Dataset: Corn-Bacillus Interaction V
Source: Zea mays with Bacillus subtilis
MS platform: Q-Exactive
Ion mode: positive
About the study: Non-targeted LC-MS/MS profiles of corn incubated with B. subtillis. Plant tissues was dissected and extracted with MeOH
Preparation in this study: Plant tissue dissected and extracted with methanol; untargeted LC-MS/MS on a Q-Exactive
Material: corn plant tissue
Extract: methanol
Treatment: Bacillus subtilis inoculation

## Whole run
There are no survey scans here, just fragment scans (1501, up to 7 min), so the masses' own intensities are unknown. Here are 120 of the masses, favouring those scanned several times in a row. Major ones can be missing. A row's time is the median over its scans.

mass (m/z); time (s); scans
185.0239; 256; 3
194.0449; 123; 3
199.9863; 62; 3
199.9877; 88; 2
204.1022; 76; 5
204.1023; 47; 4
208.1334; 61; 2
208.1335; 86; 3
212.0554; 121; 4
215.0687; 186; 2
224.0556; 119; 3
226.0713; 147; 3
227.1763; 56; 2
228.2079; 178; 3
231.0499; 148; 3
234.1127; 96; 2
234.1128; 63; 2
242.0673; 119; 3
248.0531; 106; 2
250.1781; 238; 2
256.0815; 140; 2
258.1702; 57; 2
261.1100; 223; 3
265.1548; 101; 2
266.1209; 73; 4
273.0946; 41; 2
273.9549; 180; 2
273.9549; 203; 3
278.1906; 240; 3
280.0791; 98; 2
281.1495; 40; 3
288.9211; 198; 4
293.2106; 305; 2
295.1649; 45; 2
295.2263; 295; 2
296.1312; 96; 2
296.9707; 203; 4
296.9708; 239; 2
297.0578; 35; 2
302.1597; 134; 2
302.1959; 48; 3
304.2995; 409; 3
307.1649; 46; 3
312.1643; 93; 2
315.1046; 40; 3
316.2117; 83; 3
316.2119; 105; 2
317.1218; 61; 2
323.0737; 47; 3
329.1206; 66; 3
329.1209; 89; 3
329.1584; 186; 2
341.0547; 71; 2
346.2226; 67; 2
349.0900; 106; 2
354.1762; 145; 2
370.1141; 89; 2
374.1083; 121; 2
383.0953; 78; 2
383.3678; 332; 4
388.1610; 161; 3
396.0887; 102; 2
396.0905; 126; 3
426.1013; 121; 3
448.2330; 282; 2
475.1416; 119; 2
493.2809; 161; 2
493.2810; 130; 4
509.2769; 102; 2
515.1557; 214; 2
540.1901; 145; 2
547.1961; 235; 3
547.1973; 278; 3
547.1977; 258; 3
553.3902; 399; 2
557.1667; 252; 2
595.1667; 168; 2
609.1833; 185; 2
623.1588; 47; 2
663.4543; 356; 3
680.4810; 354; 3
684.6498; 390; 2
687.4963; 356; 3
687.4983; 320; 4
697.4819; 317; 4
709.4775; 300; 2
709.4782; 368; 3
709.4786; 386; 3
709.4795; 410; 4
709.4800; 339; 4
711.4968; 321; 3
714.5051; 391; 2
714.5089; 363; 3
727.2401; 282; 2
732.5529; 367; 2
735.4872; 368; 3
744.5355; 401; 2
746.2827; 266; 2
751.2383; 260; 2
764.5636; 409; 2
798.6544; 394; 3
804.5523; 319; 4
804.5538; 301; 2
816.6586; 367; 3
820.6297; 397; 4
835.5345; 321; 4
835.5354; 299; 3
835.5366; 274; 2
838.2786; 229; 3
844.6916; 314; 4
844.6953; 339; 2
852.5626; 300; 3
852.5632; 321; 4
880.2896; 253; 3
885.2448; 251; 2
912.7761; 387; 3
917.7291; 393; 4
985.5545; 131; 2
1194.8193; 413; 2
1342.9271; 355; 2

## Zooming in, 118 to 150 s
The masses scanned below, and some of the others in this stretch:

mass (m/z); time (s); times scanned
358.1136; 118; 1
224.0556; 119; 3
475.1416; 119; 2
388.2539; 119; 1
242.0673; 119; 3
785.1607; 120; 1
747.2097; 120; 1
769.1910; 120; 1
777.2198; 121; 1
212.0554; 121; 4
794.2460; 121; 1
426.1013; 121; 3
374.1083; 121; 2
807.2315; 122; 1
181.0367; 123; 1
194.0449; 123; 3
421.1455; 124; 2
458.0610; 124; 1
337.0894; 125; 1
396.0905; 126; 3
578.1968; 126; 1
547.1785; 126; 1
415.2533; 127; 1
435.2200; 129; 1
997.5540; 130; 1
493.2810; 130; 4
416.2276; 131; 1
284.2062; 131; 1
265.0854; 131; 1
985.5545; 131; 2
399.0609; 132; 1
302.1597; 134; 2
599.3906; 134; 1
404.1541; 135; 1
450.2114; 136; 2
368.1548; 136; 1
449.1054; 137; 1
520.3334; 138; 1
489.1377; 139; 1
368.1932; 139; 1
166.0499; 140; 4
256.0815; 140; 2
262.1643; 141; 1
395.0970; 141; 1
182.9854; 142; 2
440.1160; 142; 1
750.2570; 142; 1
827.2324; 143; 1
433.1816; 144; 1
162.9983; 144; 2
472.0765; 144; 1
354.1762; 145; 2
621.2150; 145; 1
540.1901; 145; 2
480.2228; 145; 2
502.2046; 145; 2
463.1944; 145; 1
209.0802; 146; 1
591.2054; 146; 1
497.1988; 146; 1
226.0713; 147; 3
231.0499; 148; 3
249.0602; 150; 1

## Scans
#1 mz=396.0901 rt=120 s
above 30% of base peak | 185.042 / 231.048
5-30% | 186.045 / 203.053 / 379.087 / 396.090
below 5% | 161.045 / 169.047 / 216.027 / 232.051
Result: [M+Na]+ of C15H19NO10; probably DIMBOA + O-Hex, COc1ccc2c(c1)OC(OC1OC(CO)C(O)C(O)C1O)C(=O)N2O or a near isomer.
Peak assignments: 396.090: precursor; 231.048: C7H12NaO7+ (loss of C8H7NO3); 203.053: C6H12NaO6+ (loss of C9H7NO4); 185.042: C6H10NaO5+

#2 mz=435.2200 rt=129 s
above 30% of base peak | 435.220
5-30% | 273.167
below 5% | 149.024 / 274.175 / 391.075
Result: Likely formula C18H36O10 ([M+Na]+, ion C18H36NaO10+).
Peak assignments: 435.220: precursor; 273.167: C12H26NaO5+ (loss of C6H10O5); 149.024: C8H5O3+

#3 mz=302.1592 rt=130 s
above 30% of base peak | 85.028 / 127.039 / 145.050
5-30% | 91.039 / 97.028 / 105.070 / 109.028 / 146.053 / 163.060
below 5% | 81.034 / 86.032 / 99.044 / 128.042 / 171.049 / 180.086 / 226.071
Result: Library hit: Phenylethyl 2-Glucoside; C14H20O6; [M+NH4]+; OCC1OC(OCCc2ccccc2)C(O)C(O)C1O. No standard was run, so an isomer is possible. (Organic oxygen compounds > Organooxygen compounds).
Peak assignments: 180.086: C6H14NO5+ (loss of C8H10O); 163.060: C6H11O5+ (loss of C8H13NO); 145.050: C6H9O4+ (loss of C8H15NO2); 127.039: C6H7O3+ (loss of C8H17NO3); 109.028: C6H5O2+ (loss of C8H19NO4); 105.070: C8H9+ (loss of C6H15NO6); 99.044: C5H7O2+; 97.028: C5H5O2+; 91.039: C3H7O3+; 85.028: C4H5O2+; 81.034: C5H5O+

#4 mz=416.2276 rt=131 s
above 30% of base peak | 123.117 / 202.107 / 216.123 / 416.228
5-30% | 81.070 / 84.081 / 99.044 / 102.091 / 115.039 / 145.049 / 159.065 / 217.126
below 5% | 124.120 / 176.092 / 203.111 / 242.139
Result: Likely formula C20H33NO8 ([M+H]+, ion C20H34NO8+).
Possible structures for C20H33NO8 [M+H]+ (probability): COC(=O)CCC(=O)OCCN1C(C)(C)CC(OC(=O)CCC(=O)O)CC1(C)C (in silico), p=17%; not listed, p=83%
Peak assignments: 416.228: precursor; 216.123: C10H18NO4+; 202.107: C9H16NO4+; 176.092: C7H14NO4+; 159.065: C7H11O4+; 145.049: C6H9O4+; 123.117: C9H15+; 115.039: C5H7O3+; 102.091: C5H12NO+; 99.044: C5H7O2+; 84.081: C5H10N+; 81.070: C6H9+

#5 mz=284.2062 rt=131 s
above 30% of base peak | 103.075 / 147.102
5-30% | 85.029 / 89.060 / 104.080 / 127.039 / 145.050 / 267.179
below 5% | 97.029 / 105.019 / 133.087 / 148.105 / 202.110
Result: Likely formula C12H26O6 ([M+NH4]+, ion C12H30NO6+). Likely class: Organooxygen compounds.
Peak assignments: 267.179: C12H27O6+ (loss of NH3); 147.102: C7H15O3+; 145.050: C6H9O4+; 127.039: C6H7O3+; 103.075: C5H11O2+; 89.060: C4H9O2+; 85.029: C4H5O2+

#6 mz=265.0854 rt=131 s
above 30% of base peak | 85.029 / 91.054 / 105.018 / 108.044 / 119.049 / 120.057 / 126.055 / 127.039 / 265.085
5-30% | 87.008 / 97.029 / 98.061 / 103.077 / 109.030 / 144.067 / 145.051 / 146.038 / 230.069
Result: Tentative formulas, best first: C9H17N2O5S+, score 0.40. Low-mass fragments fit 127.039 C6H7O3+, 126.055 C6H8NO2+, 105.018 C3H5O4+, 91.054 C7H7+, 87.008 C3H3O3+, 85.029 C4H5O2+. Often a marker: 91.054 (benzyl or tropylium); isomers are possible.

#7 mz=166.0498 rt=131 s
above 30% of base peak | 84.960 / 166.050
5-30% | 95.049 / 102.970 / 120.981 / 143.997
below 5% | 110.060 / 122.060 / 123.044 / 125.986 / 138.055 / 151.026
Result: Ion formula C8H8NO3+; adduct and structure open. Possibly formed in the source. Much of the strong signal is not assigned to this ion.

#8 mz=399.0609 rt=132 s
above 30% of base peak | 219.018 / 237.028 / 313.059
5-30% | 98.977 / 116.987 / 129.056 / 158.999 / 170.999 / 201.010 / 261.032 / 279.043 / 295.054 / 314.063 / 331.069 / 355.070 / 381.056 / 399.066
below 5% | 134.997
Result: Tentative formulas, best first: C14H15N4O8S+, score 0.47. Mass differences fit CO2 to 355.070.

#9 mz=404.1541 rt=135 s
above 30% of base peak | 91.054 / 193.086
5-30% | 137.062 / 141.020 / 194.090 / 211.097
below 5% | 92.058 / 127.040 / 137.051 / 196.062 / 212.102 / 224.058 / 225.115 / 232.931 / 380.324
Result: Likely formula C17H22O10 ([M+NH4]+, ion C17H26NO10+). Likely class: Organooxygen compounds.
Possible structures for C17H22O10 [M+NH4]+ (probability): O=C(Cc1ccccc1)OCC(CO)OC1OC(C(=O)O)C(O)C(O)C1O (in silico), p=7%; O=C(Cc1ccccc1)OCC(O)COC1OC(C(=O)O)C(O)C(O)C1O (in silico), p=4%; not listed, p=89%
Peak assignments: 211.097: C11H15O4+ (loss of C6H11NO6); 193.086: C11H13O3+; 91.054: C7H7+

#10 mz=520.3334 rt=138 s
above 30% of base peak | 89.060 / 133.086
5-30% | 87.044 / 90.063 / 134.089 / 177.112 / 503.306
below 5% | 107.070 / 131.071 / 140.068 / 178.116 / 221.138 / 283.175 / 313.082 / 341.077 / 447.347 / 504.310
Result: undecaethylene glycol, C22H46O12, [M+NH4]+, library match (level 2). SMILES OCCOCCOCCOCCOCCOCCOCCOCCOCCOCCOCCO. Class: Organic oxygen compounds > Organooxygen compounds.
Peak assignments: 503.306: C22H47O12+ (loss of NH3); 221.138: C10H21O5+; 177.112: C8H17O4+; 133.086: C6H13O3+; 131.071: C6H11O3+; 89.060: C4H9O2+; 87.044: C4H7O2+

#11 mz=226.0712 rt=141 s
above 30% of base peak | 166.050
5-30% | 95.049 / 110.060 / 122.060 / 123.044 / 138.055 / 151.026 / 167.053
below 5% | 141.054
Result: Formula C10H11NO5, ion [M+H]+. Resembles HDMBOA (COc1ccc2c(c1)OC(O)C(=O)N2OC) but not peak for peak; possibly an isomer. (Organoheterocyclic compounds > Benzoxazines).
Peak assignments: 166.050: C8H8NO3+ (loss of C2H4O2); 138.055: C7H8NO2+ (loss of C3H4O3); 122.060: C7H8NO+ (loss of C3H4O4); 110.060: C6H8NO+ (loss of C4H4O4)

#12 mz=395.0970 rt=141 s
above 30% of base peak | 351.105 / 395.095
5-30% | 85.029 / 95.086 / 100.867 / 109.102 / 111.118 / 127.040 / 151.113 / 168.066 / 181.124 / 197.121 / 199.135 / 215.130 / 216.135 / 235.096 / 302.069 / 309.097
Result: Likely formula C16H20O10 ([M+Na]+, ion C16H20NaO10+). This scan alone may not settle the call.
Possible structures for C16H20O10 [M+Na]+ (probability): COc1ccc(OC2OC(COC(=O)CC(=O)O)C(O)C(O)C2O)cc1 (in silico), p=12%; not listed, p=88%
Peak assignments: 395.095: precursor; 351.105: C15H20NaO8+ (loss of CO2); 309.097: C15H17O7+ (loss of CH3NaO3); 235.096: C13H15O4+ (loss of C3H5NaO6); 127.040: C6H7O3+; 111.118: C8H15+; 109.102: C8H13+; 95.086: C7H11+; 85.029: C4H5O2+

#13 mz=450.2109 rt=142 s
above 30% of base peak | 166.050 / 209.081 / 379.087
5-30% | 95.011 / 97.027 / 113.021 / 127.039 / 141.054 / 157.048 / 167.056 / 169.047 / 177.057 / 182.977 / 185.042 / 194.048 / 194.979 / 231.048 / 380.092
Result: Best ion formula, uncertain: C23H32NO8+. Much of the strong signal is not assigned to this ion.

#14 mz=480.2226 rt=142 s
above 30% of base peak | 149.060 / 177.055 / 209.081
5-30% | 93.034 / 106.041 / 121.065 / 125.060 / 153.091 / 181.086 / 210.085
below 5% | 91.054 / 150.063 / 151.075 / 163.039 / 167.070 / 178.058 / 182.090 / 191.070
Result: Likely formula C24H30O9 ([M+NH4]+, ion C24H34NO9+).
Peak assignments: 209.081: C11H13O4+; 181.086: C10H13O3+; 177.055: C10H9O3+; 153.091: C9H13O2+; 149.060: C9H9O2+; 125.060: C7H9O2+; 121.065: C8H9O+; 93.034: C6H5O+

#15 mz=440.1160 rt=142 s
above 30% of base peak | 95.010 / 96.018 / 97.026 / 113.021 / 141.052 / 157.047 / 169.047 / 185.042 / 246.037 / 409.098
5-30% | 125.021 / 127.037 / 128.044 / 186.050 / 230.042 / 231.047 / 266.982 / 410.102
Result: Likely formula C17H23NO11 ([M+Na]+, ion C17H23NNaO11+).
Possible structures for C17H23NO11 [M+Na]+ (probability): HDM2BOA-glucoside, COc1ccc2c(c1OC)OC(OC1OC(CO)C(O)C(O)C1O)C(=O)N2OC, p=44%; not listed, p=56%
Peak assignments: 409.098: C16H20NNaO10+•; 246.037: C10H9NNaO5+ (loss of C7H14O6); 231.047: C7H12NaO7+; 230.042: C10H9NNaO4+; 185.042: C6H10NaO5+; 169.047: C6H10NaO4+; 157.047: C5H10NaO4+; 141.052: C5H10NaO3+; 127.037: C4H8NaO3+; 125.021: C4H6NaO3+; 113.021: C3H6NaO3+; 97.026: C3H6NaO2+; 95.010: C3H4NaO2+

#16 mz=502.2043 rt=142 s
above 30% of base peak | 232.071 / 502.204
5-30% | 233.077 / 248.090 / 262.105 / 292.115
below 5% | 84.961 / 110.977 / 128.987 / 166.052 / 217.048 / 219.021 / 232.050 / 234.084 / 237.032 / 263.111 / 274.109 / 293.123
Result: Likely formula C24H33NO9 ([M+Na]+, ion C24H33NNaO9+).
Possible structures for C24H33NO9 [M+Na]+ (probability): COc1cc(C(NCCO)C(CO)Oc2c(OC)cc(C=CCO)cc2OC)cc(OC)c1O (in silico), p=20%; not listed, p=80%
Peak assignments: 502.204: precursor; 292.115: C13H19NNaO5+; 262.105: C12H17NNaO4+; 248.090: C11H15NNaO4+; 232.071: C11H13NaO4+•; 217.048: C10H10NaO4+

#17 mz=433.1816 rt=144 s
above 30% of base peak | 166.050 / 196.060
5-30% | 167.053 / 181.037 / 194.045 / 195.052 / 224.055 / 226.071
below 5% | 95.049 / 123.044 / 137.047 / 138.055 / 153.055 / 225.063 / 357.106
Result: Likely formula C18H25NO10 ([M+NH4]+, ion C18H29N2O10+).
Peak assignments: 226.071: C10H12NO5+; 224.055: C10H10NO5+; 196.060: C9H10NO4+; 194.045: C9H8NO4+; 166.050: C8H8NO3+

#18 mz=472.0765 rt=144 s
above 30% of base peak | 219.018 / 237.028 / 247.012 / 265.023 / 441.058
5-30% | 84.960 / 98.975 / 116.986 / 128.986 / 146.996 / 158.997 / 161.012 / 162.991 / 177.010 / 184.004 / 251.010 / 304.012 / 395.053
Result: Reads as metal adduct ion.

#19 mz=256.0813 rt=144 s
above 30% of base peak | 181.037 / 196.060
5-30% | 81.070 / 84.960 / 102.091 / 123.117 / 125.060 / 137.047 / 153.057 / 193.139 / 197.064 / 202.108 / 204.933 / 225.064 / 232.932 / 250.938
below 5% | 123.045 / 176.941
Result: Tentative formulas, best first: C11H14NO6+, score 0.42. Mass differences fit C2H4O2 to 196.060. Low-mass fragments fit 125.060 C7H9O2+, 102.091 C5H12NO+, 81.070 C6H9+.

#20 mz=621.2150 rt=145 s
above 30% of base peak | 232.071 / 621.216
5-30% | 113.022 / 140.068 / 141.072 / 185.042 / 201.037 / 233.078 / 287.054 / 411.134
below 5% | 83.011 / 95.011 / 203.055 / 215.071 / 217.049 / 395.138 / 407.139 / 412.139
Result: Tentatively COc1cc(C(O)C(COC2OC(CO)C(O)C(O)C2O)Oc2c(OC)cc(C=CCO)cc2OC)cc(OC)c1O or a related isomer (C28H38O14, [M+Na]+).
Possible structures for C28H38O14 [M+Na]+ (probability): COc1cc(C(O)C(COC2OC(CO)C(O)C(O)C2O)Oc2c(OC)cc(C=CCO)cc2OC)cc(OC)c1O, p=12%; not listed, p=88%
Peak assignments: 621.216: precursor; 407.139: C13H27O14+; 395.138: C12H27O14+; 233.078: C11H14NaO4+; 232.071: C11H13NaO4+•; 217.049: C12H9O4+; 215.071: C13H11O3+; 203.055: C8H11O6+; 201.037: C6H10NaO6+; 185.042: C6H10NaO5+; 95.011: C3H4NaO2+; 83.011: C2H4NaO2+

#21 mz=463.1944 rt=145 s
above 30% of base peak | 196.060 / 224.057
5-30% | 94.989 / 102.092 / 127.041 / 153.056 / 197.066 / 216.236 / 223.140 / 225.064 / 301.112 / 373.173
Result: Likely formula C19H27NO11 ([M+NH4]+, ion C19H31N2O11+).
Peak assignments: 225.064: C10H11NO5+•; 224.057: C10H10NO5+; 196.060: C9H10NO4+; 102.092: C5H12NO+

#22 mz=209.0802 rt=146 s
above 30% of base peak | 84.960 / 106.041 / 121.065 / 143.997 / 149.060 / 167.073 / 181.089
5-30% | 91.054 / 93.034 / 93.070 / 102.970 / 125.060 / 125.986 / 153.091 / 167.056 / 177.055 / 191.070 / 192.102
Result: Ion formula C11H13O4+; adduct and structure open.

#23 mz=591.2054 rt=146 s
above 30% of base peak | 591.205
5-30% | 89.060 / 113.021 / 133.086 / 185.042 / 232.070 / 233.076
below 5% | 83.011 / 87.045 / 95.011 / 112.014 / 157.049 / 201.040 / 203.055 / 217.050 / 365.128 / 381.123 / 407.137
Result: Likely formula C27H36O13 ([M+Na]+, ion C27H36NaO13+).
Possible structures for C27H36O13 [M+Na]+ (probability): Citrusin B, COc1cc(C(O)C(CO)Oc2c(OC)cc(C=CCO)cc2OC)ccc1OC1OC(CO)C(O)C(O)C1O, p=6%; COc1cc(C(O)C(COC2OC(CO)C(O)C(O)C2O)Oc2c(OC)cc(C=CCO)cc2OC)ccc1O, p=5%; Guaiacylglycerol beta-sinapyl ether 7-O-glucoside, COc1cc(C(OC2OC(CO)C(O)C(O)C2O)C(CO)Oc2c(OC)cc(C=CCO)cc2OC)ccc1O, p=5%; not listed, p=84%
Peak assignments: 591.205: precursor; 365.128: C11H25O13+; 232.070: C11H13NaO4+•; 217.050: C12H9O4+; 203.055: C8H11O6+; 201.040: C8H9O6+; 185.042: C6H10NaO5+; 157.049: C7H9O4+; 133.086: C6H13O3+; 113.021: C3H6NaO3+; 95.011: C3H4NaO2+; 89.060: C4H9O2+; 87.045: C4H7O2+; 83.011: C2H4NaO2+

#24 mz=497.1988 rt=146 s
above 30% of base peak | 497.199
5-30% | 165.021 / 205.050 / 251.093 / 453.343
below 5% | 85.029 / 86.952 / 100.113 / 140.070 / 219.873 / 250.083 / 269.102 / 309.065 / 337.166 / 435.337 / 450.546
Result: Low-mass fragments fit 100.113 C6H14N+, 85.029 C4H5O2+.

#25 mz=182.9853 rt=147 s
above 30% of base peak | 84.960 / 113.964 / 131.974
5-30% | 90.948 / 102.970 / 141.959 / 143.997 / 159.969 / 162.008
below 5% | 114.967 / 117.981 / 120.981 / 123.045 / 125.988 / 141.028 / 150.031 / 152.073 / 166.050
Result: Reads as inorganic or metal-containing ion.

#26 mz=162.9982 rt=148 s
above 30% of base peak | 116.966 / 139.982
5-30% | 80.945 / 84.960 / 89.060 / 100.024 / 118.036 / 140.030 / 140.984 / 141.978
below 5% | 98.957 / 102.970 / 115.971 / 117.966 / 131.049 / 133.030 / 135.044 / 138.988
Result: Reads as inorganic or metal-containing ion.

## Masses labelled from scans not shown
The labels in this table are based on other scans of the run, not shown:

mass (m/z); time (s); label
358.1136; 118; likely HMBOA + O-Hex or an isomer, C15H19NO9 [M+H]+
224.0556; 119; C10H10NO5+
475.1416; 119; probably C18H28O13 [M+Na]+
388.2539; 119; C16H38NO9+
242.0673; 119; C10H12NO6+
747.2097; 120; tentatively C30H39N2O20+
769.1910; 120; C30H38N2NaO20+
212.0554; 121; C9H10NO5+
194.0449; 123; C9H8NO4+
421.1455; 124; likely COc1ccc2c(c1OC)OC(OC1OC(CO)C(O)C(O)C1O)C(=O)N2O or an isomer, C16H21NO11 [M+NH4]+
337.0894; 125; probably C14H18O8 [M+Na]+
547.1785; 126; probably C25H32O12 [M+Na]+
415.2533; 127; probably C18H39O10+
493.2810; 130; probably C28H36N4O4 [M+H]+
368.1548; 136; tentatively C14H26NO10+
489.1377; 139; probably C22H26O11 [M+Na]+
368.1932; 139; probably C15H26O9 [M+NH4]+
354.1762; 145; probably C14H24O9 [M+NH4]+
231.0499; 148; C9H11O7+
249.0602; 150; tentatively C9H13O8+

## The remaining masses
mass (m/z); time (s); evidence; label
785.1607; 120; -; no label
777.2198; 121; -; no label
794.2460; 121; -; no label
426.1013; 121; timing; probably [M+Na]+ of the molecule that gives 421.1455 (C16H21NO11)
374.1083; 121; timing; probably [M+H]+ of the molecule that gives 396.0905 (likely DIMBOA + O-Hex or an isomer)
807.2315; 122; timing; probably [2M+H]+ of the molecule that gives 421.1455 (C16H21NO11)
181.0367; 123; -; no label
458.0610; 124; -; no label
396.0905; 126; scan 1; likely DIMBOA + O-Hex or an isomer, C15H19NO10 [M+Na]+
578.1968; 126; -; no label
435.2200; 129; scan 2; probably C18H36O10 [M+Na]+
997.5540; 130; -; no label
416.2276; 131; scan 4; probably C20H33NO8 [M+H]+
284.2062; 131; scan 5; probably C12H26O6 [M+NH4]+
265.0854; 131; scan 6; no label
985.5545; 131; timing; probably [2M+H]+ of the molecule that gives 493.2810 (C28H36N4O4)
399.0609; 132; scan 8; no label
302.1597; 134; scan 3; putatively Phenylethyl 2-Glucoside or an isomer, C14H20O6 [M+NH4]+
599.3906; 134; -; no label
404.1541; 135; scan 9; probably C17H22O10 [M+NH4]+
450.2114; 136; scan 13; tentatively C23H32NO8+ (the spectrum may be mixed)
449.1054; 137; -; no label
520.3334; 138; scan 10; putatively undecaethylene glycol, C22H46O12 [M+NH4]+, usually a lab contaminant
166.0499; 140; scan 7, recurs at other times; probably C8H8NO3+ (the spectrum may be mixed) (perhaps background, or a peak's tail)
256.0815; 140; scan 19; no label
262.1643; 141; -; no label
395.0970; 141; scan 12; probably C16H20O10 [M+Na]+
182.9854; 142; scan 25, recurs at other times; probably an inorganic or metal-containing ion (perhaps background, or a peak's tail)
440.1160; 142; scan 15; probably C17H23NO11 [M+Na]+
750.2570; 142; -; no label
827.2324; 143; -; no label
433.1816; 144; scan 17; probably C18H25NO10 [M+NH4]+
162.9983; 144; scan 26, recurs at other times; probably an inorganic or metal-containing ion (perhaps background, or a peak's tail)
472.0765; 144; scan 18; probably a metal adduct ion
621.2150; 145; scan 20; tentatively COc1cc(C(O)C(COC2OC(CO)C(O)C(O)C2O)Oc2c(OC)cc(C=CCO)cc2OC)cc(OC)c1O or an isomer, C28H38O14 [M+Na]+
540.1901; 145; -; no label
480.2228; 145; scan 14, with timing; probably [M+H]+ of the molecule that gives 502.2046 (C24H33NO9)
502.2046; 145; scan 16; probably C24H33NO9 [M+Na]+
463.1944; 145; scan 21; probably C19H27NO11 [M+NH4]+
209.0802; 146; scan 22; probably C11H13O4+
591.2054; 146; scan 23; probably C27H36O13 [M+Na]+
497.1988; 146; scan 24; no label
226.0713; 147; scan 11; tentatively HDMBOA or an isomer, C10H11NO5 [M+H]+

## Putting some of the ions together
- At 124 s, 3 masses probably come from one molecule, likely COc1ccc2c(c1OC)OC(OC1OC(CO)C(O)C(O)C1O)C(=O)N2O or an isomer (C16H21NO11): 421.1455 [M+NH4]+, 426.1013 [M+Na]+ and 807.2315 [2M+H]+.
- At 126 s, 2 masses probably come from one molecule, likely DIMBOA + O-Hex or an isomer (C15H19NO10): 396.0905 [M+Na]+ and 374.1083 [M+H]+.
- At 130 s, 2 masses probably come from one molecule, C28H36N4O4: 493.2810 [M+H]+ and 985.5545 [2M+H]+.
- At 145 s, 2 masses probably come from one molecule, C24H33NO9: 502.2046 [M+Na]+ and 480.2228 [M+H]+.